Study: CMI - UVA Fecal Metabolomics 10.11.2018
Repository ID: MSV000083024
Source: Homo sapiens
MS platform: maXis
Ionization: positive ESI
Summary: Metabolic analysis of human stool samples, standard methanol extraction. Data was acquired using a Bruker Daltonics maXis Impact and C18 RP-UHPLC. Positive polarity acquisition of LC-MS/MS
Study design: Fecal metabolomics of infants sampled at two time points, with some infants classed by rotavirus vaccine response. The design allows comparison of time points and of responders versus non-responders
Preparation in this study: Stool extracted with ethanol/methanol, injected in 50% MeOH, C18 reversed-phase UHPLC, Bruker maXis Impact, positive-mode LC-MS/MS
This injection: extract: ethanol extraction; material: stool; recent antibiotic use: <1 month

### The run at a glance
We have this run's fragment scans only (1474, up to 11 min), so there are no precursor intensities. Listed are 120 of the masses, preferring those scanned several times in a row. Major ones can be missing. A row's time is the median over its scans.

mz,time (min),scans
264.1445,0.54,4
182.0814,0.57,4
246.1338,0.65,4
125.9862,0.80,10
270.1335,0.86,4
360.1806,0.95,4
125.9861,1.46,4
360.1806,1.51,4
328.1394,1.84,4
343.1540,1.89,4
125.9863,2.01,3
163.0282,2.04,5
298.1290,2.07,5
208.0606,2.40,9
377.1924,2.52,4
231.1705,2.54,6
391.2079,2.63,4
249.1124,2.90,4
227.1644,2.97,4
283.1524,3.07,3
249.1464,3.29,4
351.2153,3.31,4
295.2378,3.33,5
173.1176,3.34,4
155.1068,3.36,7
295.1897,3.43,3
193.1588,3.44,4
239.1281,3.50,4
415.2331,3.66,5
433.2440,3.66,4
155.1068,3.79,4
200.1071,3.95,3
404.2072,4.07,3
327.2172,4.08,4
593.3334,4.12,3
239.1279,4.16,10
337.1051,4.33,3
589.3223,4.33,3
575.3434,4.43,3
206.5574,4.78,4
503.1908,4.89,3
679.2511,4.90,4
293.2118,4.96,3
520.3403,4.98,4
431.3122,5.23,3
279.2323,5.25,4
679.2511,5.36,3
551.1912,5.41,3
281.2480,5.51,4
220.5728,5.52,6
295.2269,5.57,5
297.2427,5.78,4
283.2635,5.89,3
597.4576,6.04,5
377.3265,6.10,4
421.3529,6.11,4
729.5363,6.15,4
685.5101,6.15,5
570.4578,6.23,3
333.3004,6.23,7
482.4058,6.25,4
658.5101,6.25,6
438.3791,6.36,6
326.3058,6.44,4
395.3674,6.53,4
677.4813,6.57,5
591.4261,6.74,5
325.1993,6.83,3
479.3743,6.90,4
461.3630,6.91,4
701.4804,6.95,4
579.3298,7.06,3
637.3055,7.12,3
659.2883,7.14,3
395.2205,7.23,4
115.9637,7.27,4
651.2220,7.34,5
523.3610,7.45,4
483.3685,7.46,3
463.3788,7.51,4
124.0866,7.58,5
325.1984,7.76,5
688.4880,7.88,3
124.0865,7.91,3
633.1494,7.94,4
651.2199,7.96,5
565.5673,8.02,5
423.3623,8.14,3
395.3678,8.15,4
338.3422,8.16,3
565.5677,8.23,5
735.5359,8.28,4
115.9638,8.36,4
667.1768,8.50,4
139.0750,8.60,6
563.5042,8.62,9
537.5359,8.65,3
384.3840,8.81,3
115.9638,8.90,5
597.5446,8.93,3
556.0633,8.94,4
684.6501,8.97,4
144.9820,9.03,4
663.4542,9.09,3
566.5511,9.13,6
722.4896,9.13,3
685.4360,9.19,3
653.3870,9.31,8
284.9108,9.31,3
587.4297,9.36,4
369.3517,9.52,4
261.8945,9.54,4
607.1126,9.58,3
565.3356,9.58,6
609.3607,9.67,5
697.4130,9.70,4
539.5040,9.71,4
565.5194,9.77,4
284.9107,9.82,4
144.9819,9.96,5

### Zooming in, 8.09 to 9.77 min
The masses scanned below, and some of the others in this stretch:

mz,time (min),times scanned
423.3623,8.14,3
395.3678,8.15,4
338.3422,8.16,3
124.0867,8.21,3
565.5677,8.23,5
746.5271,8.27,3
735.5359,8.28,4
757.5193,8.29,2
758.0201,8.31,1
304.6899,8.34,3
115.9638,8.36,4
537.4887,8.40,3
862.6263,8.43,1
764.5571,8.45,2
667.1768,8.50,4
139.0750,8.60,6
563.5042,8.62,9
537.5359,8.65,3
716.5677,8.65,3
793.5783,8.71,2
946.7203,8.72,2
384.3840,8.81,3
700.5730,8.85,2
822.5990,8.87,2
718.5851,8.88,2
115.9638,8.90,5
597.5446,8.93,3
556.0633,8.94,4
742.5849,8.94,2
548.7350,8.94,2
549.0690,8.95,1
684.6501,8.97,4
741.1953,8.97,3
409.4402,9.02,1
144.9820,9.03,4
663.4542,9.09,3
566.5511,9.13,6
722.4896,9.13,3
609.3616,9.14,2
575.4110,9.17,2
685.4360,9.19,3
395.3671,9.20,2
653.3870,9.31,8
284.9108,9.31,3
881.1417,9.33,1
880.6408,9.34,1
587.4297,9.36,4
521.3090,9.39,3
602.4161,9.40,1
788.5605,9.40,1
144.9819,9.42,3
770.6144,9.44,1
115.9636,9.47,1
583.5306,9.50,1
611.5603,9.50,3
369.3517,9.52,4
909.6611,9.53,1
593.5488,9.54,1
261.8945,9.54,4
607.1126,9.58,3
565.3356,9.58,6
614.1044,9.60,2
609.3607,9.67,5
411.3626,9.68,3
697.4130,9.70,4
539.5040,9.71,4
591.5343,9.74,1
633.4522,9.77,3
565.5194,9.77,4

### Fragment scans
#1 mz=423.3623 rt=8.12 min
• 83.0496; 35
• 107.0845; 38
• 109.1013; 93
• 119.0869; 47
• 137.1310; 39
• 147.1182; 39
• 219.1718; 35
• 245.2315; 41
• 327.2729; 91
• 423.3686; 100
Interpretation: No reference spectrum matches. Formula: undetermined. Fragments with one fitting formula: 109.1013 C8H13+, 83.0496 C5H7O+.

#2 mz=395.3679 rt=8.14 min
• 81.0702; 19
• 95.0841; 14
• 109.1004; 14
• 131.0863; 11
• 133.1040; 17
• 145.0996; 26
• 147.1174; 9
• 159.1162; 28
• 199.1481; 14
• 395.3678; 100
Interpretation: Best ion formula, uncertain: C29H47+. A better scan would help confirm this.

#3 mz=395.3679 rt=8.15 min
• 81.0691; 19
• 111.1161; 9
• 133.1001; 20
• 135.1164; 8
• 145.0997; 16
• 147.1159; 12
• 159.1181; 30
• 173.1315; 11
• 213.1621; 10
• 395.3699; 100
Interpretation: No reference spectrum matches. Formula: undetermined. Fragments with one fitting formula: 135.1164 C10H15+, 111.1161 C8H15+.

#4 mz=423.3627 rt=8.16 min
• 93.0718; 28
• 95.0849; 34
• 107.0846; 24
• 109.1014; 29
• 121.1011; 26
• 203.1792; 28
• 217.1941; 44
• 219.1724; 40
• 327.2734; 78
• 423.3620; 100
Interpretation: Best ion formula, uncertain: C30H47O+.

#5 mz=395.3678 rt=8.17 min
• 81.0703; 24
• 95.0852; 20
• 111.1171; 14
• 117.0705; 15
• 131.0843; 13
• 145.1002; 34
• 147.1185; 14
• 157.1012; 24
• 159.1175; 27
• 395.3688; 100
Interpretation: Best ion formula, uncertain: C29H47+. Likely class: Steroids and steroid derivatives.
Ranked candidates:
Ikshusterol, CCC(CCC(C)C1CCC2C3C(O)C=C4CC(O)CCC4(C)C3CCC12C)C(C)C as [M+H-2H2O]+: 19%
Stigmast-4-ene-3,6-diol, CCC(CCC(C)C1CCC2C3CC(O)C4=CC(O)CCC4(C)C3CCC12C)C(C)C as [M+H-2H2O]+: 4%
CCC(CCC(C)C1CCC2C3C=CC4=CC=CCC4(C)C3CCC12C)C(C)C as [M+H]+: 4%
something else: 73%

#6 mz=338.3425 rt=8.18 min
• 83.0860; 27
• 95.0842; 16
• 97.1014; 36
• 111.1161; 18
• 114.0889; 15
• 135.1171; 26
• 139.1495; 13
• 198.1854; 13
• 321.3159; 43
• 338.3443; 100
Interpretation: C22H44NO+; most likely C22H43NO as [M+H]+. No structure assigned. Likely class: Fatty Acyls.

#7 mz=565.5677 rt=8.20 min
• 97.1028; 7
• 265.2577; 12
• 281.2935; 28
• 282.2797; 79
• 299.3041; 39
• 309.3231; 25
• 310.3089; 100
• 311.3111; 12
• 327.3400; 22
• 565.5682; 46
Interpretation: The ion is C36H73N2O2+. A better scan would help confirm this.

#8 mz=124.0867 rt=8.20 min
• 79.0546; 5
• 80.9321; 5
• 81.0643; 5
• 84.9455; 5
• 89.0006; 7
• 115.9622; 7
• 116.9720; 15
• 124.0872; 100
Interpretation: Likely inorganic or metal-containing ion.

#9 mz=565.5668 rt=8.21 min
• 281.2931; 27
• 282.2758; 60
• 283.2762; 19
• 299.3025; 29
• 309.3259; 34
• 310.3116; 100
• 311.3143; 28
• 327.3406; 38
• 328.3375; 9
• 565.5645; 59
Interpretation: The ion is C36H73N2O2+. A better scan would help confirm this.

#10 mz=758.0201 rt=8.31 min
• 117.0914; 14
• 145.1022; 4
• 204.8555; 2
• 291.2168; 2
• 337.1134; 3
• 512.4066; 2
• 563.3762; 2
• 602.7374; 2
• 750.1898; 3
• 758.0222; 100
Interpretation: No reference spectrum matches. Formula: undetermined. Fragments with one fitting formula: 117.0914 C6H13O2+.

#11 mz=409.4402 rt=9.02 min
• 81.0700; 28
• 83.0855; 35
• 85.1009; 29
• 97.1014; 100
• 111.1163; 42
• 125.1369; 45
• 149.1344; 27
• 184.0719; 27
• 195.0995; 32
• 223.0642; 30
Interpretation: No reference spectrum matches. Formula: undetermined. Fragments with one fitting formula: 111.1163 C8H15+, 97.1014 C7H13+, 85.1009 C6H13+, 83.0855 C6H11+, 81.0700 C6H9+.

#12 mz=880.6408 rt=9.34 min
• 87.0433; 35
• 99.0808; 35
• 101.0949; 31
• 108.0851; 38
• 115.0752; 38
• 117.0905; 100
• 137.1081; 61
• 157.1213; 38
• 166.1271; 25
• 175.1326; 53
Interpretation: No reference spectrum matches. Formula: undetermined. Fragments with one fitting formula: 115.0752 C6H11O2+, 99.0808 C6H11O+, 87.0433 C4H7O2+.

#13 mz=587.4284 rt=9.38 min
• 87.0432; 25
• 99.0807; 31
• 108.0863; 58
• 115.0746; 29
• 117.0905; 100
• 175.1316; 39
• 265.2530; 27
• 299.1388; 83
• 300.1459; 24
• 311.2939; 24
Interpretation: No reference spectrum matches. Formula: undetermined. Fragments with one fitting formula: 99.0807 C6H11O+.

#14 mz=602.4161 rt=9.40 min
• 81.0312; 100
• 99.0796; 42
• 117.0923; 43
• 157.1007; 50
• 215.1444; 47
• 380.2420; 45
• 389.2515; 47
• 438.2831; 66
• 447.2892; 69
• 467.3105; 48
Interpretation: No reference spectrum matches. Formula: undetermined. Fragments with one fitting formula: 157.1007 C12H13+.

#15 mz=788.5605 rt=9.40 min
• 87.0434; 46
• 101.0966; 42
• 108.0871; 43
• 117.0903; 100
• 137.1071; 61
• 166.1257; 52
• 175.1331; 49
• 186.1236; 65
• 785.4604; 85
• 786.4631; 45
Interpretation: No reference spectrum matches. Formula: undetermined. Fragments with one fitting formula: 137.1071 C8H13N2+, 101.0966 C6H13O+, 87.0434 C4H7O2+.

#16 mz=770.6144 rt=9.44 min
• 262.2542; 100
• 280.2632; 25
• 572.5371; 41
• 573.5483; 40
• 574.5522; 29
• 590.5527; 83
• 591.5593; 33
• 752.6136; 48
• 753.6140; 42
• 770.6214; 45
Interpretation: The ion is C44H84NO9+.

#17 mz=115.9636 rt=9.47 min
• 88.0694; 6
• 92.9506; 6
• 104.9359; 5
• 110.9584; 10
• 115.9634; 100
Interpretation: Likely inorganic or metal-containing ion.

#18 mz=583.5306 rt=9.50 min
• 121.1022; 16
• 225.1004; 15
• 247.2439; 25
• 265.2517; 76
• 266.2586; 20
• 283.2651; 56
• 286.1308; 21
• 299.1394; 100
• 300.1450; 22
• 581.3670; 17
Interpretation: Best ion formula, uncertain: C36H71O5+.

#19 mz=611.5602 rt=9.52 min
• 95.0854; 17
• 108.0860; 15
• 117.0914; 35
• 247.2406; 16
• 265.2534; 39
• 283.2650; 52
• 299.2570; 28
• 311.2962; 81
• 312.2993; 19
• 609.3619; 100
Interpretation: Best ion formula, uncertain: C38H75O5+.

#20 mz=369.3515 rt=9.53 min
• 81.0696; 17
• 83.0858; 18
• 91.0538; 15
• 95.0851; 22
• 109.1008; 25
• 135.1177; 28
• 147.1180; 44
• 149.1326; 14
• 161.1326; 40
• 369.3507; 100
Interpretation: The ion is C27H45+.

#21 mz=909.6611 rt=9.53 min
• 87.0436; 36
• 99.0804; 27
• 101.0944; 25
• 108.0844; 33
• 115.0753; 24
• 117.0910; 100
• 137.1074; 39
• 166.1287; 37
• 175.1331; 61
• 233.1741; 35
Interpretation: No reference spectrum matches. Formula: undetermined. Fragments with one fitting formula: 137.1074 C8H13N2+, 117.0910 C6H13O2+, 115.0753 C6H11O2+, 99.0804 C6H11O+, 87.0436 C4H7O2+.

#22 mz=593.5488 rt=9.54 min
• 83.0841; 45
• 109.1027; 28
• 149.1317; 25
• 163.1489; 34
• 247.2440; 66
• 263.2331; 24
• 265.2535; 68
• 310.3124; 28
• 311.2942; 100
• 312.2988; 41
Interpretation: Best ion formula, uncertain: C38H73O4+. A better scan would help confirm this.

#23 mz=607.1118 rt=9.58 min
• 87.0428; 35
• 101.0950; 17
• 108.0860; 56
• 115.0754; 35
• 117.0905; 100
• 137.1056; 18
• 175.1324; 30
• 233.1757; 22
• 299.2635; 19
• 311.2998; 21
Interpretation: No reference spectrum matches. Formula: undetermined. Fragments with one fitting formula: 115.0754 C6H11O2+.

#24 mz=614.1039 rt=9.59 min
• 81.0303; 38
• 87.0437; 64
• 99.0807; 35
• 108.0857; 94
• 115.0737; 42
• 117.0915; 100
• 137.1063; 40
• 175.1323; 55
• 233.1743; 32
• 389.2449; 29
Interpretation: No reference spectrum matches. Formula: undetermined. Fragments with one fitting formula: 117.0915 C6H13O2+, 99.0807 C6H11O+, 87.0437 C4H7O2+.

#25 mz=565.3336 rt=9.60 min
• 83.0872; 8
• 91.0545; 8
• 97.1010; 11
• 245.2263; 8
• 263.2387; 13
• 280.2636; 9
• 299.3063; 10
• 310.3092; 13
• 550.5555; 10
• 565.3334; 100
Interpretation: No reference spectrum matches. Formula: undetermined. Fragments with one fitting formula: 97.1010 C7H13+, 91.0545 C7H7+. Commonly read as 91.0545 (benzyl or tropylium), though other structures fit.

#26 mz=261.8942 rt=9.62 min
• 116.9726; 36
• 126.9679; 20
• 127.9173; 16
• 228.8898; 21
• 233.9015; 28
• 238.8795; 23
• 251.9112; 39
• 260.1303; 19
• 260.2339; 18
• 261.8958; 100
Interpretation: Likely inorganic or metal-containing ion.

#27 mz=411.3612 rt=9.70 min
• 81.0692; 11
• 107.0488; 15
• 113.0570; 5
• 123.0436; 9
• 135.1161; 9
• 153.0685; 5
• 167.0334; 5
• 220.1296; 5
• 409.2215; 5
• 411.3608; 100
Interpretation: Best ion formula, uncertain: C29H47O+. A better scan would help confirm this.

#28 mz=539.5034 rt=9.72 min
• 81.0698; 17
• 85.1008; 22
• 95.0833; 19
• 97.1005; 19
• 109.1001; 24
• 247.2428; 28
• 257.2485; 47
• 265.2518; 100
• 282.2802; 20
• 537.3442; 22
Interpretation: The ion is C34H67O4+. A better scan would help confirm this.

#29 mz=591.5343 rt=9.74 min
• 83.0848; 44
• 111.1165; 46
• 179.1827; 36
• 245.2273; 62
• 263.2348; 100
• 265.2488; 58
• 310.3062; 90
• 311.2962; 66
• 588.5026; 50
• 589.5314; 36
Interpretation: Best ion formula, uncertain: C38H71O4+. Much of the strong signal is not assigned to this ion.

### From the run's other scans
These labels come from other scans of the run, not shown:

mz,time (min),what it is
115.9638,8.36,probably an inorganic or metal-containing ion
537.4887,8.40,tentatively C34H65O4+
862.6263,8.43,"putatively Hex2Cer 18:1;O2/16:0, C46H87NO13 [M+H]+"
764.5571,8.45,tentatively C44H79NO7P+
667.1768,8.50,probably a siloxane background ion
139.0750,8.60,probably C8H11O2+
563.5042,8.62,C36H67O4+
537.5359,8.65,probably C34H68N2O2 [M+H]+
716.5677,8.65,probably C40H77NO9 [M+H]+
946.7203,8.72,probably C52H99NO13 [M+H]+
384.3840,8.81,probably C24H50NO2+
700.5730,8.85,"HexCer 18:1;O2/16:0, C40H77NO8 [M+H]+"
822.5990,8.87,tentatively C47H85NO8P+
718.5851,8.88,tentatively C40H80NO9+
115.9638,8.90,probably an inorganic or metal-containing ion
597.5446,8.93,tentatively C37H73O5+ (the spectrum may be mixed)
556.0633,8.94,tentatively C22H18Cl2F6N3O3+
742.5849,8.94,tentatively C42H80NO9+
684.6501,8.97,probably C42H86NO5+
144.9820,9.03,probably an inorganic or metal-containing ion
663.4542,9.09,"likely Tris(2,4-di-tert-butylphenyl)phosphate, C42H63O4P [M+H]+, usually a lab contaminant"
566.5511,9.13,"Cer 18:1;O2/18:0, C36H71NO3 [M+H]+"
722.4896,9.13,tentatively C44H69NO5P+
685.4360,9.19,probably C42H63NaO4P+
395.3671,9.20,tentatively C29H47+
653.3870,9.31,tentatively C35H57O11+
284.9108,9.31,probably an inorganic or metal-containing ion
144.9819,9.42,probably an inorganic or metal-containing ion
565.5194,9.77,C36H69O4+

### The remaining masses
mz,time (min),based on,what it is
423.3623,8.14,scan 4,tentatively C30H47O+
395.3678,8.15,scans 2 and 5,tentatively C29H47+
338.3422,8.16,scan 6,probably C22H43NO [M+H]+
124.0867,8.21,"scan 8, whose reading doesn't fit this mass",not assigned
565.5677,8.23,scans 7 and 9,probably C36H73N2O2+
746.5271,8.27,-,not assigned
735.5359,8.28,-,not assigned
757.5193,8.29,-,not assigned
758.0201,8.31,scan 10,not assigned
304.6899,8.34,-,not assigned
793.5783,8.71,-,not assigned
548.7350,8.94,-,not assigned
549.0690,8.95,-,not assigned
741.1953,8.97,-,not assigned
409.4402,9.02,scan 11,not assigned
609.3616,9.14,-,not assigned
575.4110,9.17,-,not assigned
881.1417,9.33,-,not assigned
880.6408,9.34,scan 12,not assigned
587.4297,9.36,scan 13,not assigned
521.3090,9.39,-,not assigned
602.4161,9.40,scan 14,not assigned
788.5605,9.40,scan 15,not assigned
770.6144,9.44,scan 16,probably C44H84NO9+
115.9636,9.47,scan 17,probably an inorganic or metal-containing ion
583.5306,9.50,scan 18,tentatively C36H71O5+
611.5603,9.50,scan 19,tentatively C38H75O5+
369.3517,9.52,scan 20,C27H45+
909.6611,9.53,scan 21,not assigned
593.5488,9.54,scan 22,tentatively C38H73O4+
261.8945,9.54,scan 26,probably an inorganic or metal-containing ion
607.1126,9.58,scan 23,not assigned
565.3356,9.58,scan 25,not assigned
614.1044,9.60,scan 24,not assigned
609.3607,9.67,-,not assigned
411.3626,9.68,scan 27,tentatively C29H47O+
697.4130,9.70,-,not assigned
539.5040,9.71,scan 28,probably C34H67O4+
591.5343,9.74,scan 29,tentatively C38H71O4+ (the spectrum may be mixed)
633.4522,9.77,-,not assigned